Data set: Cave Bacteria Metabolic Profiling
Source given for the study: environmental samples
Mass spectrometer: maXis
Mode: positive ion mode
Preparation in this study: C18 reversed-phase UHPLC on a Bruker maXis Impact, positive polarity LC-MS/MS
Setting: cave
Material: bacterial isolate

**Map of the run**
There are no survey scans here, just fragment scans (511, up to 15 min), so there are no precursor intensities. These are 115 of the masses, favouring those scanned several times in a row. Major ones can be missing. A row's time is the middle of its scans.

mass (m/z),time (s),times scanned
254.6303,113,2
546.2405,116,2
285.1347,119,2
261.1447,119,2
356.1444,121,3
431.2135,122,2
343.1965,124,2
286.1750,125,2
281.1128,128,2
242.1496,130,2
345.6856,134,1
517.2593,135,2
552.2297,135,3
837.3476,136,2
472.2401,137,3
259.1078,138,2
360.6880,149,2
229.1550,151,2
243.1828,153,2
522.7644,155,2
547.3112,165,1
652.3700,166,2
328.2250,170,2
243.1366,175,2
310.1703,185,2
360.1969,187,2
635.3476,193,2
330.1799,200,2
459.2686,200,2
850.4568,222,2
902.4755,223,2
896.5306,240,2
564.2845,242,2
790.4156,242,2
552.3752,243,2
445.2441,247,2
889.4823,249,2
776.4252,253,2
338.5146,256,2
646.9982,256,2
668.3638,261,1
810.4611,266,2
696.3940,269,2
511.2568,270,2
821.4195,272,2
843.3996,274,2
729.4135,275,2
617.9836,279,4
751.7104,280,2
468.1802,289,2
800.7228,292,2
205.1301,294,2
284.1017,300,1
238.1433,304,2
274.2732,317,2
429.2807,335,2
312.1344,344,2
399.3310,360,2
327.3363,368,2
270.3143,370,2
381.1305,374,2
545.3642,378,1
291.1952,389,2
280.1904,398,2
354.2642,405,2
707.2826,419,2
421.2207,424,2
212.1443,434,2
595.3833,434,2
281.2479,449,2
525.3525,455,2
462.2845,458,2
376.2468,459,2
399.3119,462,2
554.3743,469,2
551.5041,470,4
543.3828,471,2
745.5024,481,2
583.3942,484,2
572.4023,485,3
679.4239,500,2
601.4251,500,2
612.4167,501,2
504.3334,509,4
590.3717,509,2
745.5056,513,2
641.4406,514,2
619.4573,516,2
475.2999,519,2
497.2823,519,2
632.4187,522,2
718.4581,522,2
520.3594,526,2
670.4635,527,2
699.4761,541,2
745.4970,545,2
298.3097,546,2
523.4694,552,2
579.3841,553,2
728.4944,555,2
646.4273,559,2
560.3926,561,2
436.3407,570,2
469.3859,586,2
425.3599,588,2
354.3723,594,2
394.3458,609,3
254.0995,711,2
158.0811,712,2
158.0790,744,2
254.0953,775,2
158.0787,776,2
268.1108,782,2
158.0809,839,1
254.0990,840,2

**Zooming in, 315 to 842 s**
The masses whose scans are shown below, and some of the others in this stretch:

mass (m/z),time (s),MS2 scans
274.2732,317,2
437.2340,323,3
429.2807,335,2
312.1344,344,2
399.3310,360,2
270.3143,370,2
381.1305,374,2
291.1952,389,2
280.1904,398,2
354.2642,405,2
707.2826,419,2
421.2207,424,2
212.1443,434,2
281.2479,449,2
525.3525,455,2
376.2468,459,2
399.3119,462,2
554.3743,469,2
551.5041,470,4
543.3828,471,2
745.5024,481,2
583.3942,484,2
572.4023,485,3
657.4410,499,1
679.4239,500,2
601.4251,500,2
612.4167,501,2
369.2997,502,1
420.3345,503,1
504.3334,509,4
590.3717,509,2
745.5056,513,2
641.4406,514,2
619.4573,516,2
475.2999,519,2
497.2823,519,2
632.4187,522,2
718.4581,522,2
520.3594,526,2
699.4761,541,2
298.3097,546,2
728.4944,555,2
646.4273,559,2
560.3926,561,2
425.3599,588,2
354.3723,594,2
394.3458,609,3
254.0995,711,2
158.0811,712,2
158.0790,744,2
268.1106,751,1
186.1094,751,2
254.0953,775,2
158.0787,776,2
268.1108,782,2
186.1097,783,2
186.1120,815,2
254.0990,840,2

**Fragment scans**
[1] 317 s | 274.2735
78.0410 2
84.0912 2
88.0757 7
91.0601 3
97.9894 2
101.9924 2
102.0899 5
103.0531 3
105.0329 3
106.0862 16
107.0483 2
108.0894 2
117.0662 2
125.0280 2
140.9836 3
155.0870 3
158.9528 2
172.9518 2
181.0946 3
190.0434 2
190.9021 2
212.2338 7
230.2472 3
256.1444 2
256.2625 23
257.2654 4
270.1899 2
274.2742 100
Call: Tentative composition C16H36NO2+.
Annotated peaks: 274.2742 C16H36NO2+ precursor; 256.2625 C16H34NO+ loss of H2O; 230.2472 C14H32NO+ loss of C2H4O; 106.0862 C4H12NO2+; 102.0899 C5H12NO+; 88.0757 C4H10NO+

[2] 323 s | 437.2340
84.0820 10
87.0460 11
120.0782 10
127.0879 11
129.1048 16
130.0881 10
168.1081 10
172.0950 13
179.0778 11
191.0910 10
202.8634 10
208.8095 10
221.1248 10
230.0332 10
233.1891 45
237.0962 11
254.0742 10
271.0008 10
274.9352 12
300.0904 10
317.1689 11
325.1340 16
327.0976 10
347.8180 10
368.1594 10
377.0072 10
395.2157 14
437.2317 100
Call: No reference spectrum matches. Formula: undetermined. Small ions: 130.0881 C6H12NO2+, 87.0460 C4H7O2+, 84.0820 C5H10N+. Commonly read as 84.0820 (lysine or pipecolate immonium), though other structures fit.

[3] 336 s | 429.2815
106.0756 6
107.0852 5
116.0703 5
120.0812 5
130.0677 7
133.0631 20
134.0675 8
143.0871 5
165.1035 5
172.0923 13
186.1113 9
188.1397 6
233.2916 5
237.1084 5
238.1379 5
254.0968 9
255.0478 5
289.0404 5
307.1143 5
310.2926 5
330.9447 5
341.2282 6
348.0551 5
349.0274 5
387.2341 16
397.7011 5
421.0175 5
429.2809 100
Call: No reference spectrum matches. Formula: undetermined. Losses from the precursor: C3H6 to 387.2341. Small ions: 116.0703 C5H10NO2+.

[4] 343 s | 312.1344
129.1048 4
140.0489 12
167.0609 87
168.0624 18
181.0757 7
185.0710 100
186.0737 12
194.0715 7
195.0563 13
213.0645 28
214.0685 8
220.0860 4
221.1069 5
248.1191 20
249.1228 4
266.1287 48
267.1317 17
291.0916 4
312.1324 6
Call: [M+H]+ of C17H17N3O3; best candidate, uncertain: CC(C)C(NC(=O)c1cc2c(cn1)[nH]c1ccccc12)C(=O)O.
Annotated peaks: 312.1324 C17H18N3O3+ precursor; 266.1287 C16H16N3O+ loss of CH2O2; 248.1191 C16H14N3+ loss of CH2O2 + H2O; 221.1069 C15H13N2+ loss of C2H5NO3; 220.0860 C14H10N3+ loss of C3H8O3; 213.0645 C12H9N2O2+ loss of C5H9NO; 195.0563 C12H7N2O+; 194.0715 C12H8N3+; 185.0710 C11H9N2O+; 181.0757 C12H9N2+; 167.0609 C11H7N2+; 140.0489 C10H6N+
Structure candidates for C17H17N3O3 [M+H]+, most likely first: CC(C)C(NC(=O)c1cc2c(cn1)[nH]c1ccccc12)C(=O)O 56%; CC(C)C(NC(=O)c1nccc2c1[nH]c1ccccc12)C(=O)O (in silico) 5%; other 39%

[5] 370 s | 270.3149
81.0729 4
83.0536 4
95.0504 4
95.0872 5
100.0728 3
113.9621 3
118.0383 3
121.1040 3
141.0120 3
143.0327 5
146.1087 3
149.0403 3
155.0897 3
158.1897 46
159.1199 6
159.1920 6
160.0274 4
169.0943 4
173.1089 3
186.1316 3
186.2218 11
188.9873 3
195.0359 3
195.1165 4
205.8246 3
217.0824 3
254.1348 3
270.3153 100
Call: The ion is C18H40N+. Likely class: Organonitrogen compounds.
Annotated peaks: 270.3153 C18H40N+ precursor; 186.2218 C12H28N+ loss of C6H12; 158.1897 C10H24N+

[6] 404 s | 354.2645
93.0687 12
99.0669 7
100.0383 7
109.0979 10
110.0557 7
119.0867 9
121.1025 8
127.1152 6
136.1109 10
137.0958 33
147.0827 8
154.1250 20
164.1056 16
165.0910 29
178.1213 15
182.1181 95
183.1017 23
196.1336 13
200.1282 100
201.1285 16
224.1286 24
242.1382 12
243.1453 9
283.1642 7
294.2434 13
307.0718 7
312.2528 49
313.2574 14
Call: The ion is C20H36NO4+.
Annotated peaks: 312.2528 C18H34NO3+ loss of C2H2O; 294.2434 C18H32NO2+ loss of C2H4O2; 242.1382 C12H20NO4+; 224.1286 C12H18NO3+; 200.1282 C10H18NO3+; 196.1336 C11H18NO2+; 183.1017 C10H15O3+; 182.1181 C10H16NO2+; 178.1213 C11H16NO+; 165.0910 C10H13O2+; 164.1056 C10H14NO+; 137.0958 C9H13O+; 136.1109 C9H14N+; 121.1025 C9H13+; 119.0867 C9H11+; 100.0383 C4H6NO2+; 93.0687 C7H9+

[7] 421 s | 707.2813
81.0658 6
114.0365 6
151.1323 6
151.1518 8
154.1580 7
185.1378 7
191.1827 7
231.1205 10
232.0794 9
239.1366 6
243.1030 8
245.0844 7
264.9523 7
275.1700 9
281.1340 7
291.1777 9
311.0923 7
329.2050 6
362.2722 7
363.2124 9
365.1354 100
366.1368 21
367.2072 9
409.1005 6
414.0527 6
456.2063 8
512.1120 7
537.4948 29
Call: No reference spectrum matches. Formula: undetermined. Small ions: 154.1580 C10H20N+.

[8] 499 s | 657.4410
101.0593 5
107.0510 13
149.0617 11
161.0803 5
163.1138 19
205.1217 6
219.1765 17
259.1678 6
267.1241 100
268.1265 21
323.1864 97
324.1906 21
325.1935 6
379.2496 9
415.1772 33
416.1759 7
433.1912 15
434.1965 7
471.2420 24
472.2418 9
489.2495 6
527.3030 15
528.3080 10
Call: [M+H]+ of C39H60O8; best candidate, uncertain: CC(C)(C)c1cc(CCC(=O)OCC(CO)(CO)COC(=O)CCc2cc(C(C)(C)C)c(O)c(C(C)(C)C)c2)cc(C(C)(C)C)c1O. Likely class: Benzene and substituted derivatives.
Annotated peaks: 527.3030 C31H43O7+; 489.2495 C27H37O8+; 471.2420 C27H35O7+; 433.1912 C23H29O8+; 415.1772 C23H27O7+; 379.2496 C22H35O5+; 323.1864 C18H27O5+; 267.1241 C14H19O5+; 259.1678 C17H23O2+; 219.1765 C15H23O+; 205.1217 C13H17O2+; 163.1138 C11H15O+; 161.0803 C7H13O4+; 149.0617 C9H9O2+; 107.0510 C7H7O+; 101.0593 C5H9O2+
Structure candidates for C39H60O8 [M+H]+, most likely first: CC(C)(C)c1cc(CCC(=O)OCC(CO)(CO)COC(=O)CCc2cc(C(C)(C)C)c(O)c(C(C)(C)C)c2)cc(C(C)(C)C)c1O 64%; CC(C)(C)c1cc(CCC(=O)OCC(C)(COC(=O)CCc2cc(C(C)(C)C)c(O)c(C(C)(C)C)c2)C(O)O)cc(C(C)(C)C)c1O 7%; other 29%

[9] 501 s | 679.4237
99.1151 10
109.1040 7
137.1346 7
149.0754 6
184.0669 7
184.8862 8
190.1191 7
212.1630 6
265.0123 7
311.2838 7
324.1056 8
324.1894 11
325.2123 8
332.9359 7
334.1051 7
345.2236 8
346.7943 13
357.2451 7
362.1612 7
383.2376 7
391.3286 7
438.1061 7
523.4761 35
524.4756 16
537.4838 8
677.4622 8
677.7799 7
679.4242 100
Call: Elutes with scan 8, and together they fit one molecule, C39H60O8, as [M+H]+ there and [M+Na]+ here. So this ion is probably C39H60NaO8+.

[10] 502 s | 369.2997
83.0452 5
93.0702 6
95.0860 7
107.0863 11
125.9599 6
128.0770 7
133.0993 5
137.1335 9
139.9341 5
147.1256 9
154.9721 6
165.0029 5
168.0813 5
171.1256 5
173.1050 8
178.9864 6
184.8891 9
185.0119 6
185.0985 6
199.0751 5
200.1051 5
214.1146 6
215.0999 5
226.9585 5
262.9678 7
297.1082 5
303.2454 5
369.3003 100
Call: Tentative composition C22H41O4+.

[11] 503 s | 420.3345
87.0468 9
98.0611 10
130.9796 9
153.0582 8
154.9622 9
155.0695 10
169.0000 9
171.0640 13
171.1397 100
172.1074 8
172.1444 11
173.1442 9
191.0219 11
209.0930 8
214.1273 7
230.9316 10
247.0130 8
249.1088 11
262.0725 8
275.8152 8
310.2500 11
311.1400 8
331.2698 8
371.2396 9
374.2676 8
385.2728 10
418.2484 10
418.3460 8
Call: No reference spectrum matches. Ranked ion formulas (unconfirmed): C22H46NO6+, score 0.10.

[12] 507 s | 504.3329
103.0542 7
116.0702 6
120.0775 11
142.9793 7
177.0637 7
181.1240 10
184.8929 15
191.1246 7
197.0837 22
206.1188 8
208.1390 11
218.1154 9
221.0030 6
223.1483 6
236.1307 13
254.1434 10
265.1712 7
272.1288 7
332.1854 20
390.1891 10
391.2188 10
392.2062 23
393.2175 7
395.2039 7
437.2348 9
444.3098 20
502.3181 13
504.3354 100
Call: Tentative composition C27H47NNaO6+. A better scan would help confirm this.
Annotated peaks: 504.3354 C27H47NNaO6+ precursor; 444.3098 C25H43NNaO4+ loss of C2H4O2; 392.2062 C19H31NNaO6+; 390.1891 C19H29NNaO6+; 332.1854 C17H27NNaO4+; 236.1307 C13H18NO3+; 206.1188 C12H16NO2+; 181.1240 C11H17O2+; 120.0775 C6H11NNa+; 116.0702 C5H10NO2+; 103.0542 C8H7+

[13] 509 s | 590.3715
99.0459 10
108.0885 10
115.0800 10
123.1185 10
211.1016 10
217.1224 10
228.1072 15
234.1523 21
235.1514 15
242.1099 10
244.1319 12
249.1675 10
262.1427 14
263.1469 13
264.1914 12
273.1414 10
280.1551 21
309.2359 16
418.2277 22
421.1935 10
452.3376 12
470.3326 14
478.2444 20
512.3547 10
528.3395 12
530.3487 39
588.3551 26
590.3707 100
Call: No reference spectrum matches. Ranked ion formulas (unconfirmed): C30H58NO6P2+, score 0.13. Losses from the precursor: C2H4O2 to 530.3487. Small ions: 123.1185 C9H15+, 99.0459 C5H7O2+.

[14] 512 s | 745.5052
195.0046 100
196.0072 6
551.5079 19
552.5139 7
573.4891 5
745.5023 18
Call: Tentative composition C38H75NaO10P+.

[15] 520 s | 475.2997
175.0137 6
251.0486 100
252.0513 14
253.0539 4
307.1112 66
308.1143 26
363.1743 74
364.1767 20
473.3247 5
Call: C28H44O4P+; most likely C28H43O4P as [M+H]+. No structure assigned. Likely class: Organic phosphoric acids and derivatives.
Annotated peaks: 363.1743 C20H28O4P+; 307.1112 C16H20O4P+; 175.0137 C6H8O4P+

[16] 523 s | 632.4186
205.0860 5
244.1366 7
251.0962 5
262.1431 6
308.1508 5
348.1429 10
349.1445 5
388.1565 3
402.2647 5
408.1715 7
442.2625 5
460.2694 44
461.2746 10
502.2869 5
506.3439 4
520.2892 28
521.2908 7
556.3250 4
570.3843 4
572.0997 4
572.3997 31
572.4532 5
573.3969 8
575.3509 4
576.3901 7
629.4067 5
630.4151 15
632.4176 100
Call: Tentative composition C34H59NNaO8+. A better scan would help confirm this.
Annotated peaks: 575.3509 C31H52NaO8+ loss of C3H7N; 572.3997 C34H54NO6+; 520.2892 C26H43NNaO8+; 460.2694 C24H39NNaO6+; 348.1429 C16H23NNaO6+

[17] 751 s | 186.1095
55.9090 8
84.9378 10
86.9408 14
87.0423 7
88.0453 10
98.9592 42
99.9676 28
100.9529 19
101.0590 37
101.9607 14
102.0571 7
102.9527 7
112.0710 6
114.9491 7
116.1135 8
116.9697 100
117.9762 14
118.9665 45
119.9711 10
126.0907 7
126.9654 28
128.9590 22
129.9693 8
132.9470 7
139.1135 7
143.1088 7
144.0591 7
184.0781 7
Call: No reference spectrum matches. Formula: undetermined. Small ions: 139.1135 C9H15O+, 87.0423 C4H7O2+.

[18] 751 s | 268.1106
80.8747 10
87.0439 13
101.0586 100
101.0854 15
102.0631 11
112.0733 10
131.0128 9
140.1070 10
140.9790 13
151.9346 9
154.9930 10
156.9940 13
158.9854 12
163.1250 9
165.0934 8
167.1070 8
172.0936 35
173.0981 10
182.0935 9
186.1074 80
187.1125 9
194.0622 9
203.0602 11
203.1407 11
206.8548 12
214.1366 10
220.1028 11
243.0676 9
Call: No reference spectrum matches. Ranked ion formulas (unconfirmed): C12H18N3O2S+, score 0.12. Small ions: 87.0439 C4H7O2+.

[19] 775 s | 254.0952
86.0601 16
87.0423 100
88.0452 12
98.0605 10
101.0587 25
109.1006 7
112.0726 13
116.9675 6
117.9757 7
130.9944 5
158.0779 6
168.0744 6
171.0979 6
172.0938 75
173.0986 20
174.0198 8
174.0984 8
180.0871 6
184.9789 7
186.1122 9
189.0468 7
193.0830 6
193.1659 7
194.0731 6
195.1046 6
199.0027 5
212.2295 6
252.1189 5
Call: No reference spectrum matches. Ranked ion formulas (unconfirmed): C11H16N3O2S+, score 0.32. Small ions: 87.0423 C4H7O2+, 86.0601 C4H8NO+.

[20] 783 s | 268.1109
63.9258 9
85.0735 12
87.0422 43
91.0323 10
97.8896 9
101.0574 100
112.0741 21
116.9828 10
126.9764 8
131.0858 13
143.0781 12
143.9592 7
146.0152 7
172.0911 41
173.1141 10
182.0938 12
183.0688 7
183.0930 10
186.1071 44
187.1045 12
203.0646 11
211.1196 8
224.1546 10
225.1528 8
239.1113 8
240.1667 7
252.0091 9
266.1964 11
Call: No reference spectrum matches. Ranked ion formulas (unconfirmed): C12H18N3O2S+, score 0.39. Small ions: 87.0422 C4H7O2+.

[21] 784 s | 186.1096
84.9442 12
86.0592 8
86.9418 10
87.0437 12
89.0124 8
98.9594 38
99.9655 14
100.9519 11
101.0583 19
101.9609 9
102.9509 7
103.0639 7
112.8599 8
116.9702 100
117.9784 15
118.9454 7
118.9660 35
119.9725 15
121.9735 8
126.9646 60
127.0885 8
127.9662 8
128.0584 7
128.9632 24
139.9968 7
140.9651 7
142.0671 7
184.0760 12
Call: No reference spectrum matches. Formula: undetermined. Small ions: 86.0592 C4H8NO+.

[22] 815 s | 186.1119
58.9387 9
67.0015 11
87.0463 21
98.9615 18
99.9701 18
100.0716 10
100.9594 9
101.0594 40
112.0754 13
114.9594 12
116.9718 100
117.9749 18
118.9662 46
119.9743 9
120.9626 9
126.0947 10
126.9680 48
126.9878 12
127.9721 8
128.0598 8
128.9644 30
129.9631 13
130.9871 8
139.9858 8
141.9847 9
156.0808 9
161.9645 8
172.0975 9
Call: Tentative composition C9H16NO3+. This spectrum alone may not be enough to confirm it. Much of the strong signal is not assigned to this ion.

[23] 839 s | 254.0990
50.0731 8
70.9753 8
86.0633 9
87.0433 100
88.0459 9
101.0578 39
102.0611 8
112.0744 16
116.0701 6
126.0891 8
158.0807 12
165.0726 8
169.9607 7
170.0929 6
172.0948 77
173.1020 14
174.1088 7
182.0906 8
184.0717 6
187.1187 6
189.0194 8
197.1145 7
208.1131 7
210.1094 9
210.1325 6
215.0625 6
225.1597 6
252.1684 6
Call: Tentative composition C10H17NNaO5+. Another ion of the same compound would help confirm this.
Annotated peaks: 210.1094 C9H17NNaO3+ loss of CO2; 172.0948 C6H15NNaO3+ loss of C4H2O2; 126.0891 C5H13NNaO+; 116.0701 C5H10NO2+; 87.0433 C4H7O2+

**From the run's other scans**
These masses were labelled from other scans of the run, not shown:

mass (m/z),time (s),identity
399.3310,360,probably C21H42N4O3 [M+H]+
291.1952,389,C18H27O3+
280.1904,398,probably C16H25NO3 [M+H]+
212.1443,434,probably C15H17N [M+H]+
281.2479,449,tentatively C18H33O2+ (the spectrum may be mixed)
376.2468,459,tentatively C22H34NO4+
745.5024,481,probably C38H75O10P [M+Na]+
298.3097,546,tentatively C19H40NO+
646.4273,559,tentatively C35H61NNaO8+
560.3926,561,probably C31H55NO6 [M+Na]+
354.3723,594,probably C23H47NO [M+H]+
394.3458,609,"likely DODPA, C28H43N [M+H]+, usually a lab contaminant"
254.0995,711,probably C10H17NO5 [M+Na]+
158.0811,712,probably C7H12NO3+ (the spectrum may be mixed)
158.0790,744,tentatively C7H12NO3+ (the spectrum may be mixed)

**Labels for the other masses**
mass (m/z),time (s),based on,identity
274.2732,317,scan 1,tentatively C16H36NO2+
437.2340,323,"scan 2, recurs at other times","unknown (perhaps background, or a peak's tail)"
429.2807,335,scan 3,unknown
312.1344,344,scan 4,"tentatively CC(C)C(NC(=O)c1cc2c(cn1)[nH]c1ccccc12)C(=O)O, C17H17N3O3 [M+H]+"
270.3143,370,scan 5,C18H40N+
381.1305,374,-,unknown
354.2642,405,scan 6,C20H36NO4+
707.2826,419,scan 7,unknown
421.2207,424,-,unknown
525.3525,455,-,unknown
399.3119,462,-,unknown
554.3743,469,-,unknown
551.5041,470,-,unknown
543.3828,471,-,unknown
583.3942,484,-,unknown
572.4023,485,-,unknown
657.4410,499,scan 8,"tentatively CC(C)(C)c1cc(CCC(=O)OCC(CO)(CO)COC(=O)CCc2cc(C(C)(C)C)c(O)c(C(C)(C)C)c2)cc(C(C)(C)C)c1O, C39H60O8 [M+H]+, usually a lab contaminant"
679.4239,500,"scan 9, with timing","probably [M+Na]+ of the molecule that gives 657.4410 (C39H60O8), usually a lab contaminant"
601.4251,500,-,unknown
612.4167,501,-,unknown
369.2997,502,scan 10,tentatively C22H41O4+
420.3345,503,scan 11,unknown
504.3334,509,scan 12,tentatively C27H47NNaO6+
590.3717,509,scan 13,unknown
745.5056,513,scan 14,tentatively C38H75NaO10P+
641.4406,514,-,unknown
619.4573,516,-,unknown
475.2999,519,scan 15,probably C28H43O4P [M+H]+
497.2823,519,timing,probably [M+Na]+ of the molecule that gives 475.2999 (C28H43O4P)
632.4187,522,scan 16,tentatively C34H59NNaO8+
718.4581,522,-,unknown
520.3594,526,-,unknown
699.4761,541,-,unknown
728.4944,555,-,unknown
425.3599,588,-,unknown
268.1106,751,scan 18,unknown
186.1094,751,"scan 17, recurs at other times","unknown (perhaps background, or a peak's tail)"
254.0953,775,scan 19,unknown
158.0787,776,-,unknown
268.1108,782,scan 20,unknown
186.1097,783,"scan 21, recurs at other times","unknown (perhaps background, or a peak's tail)"
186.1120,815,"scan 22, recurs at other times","tentatively C9H16NO3+ (the spectrum may be mixed) (perhaps background, or a peak's tail)"
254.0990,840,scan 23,tentatively C10H17NNaO5+

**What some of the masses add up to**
- At 499 s, 2 masses probably come from one molecule, tentatively CC(C)(C)c1cc(CCC(=O)OCC(CO)(CO)COC(=O)CCc2cc(C(C)(C)C)c(O)c(C(C)(C)C)c2)cc(C(C)(C)C)c1O (C39H60O8), usually a lab contaminant: 657.4410 [M+H]+ and 679.4239 [M+Na]+.
- At 519 s, 2 masses probably come from one molecule, C28H43O4P: 475.2999 [M+H]+ and 497.2823 [M+Na]+.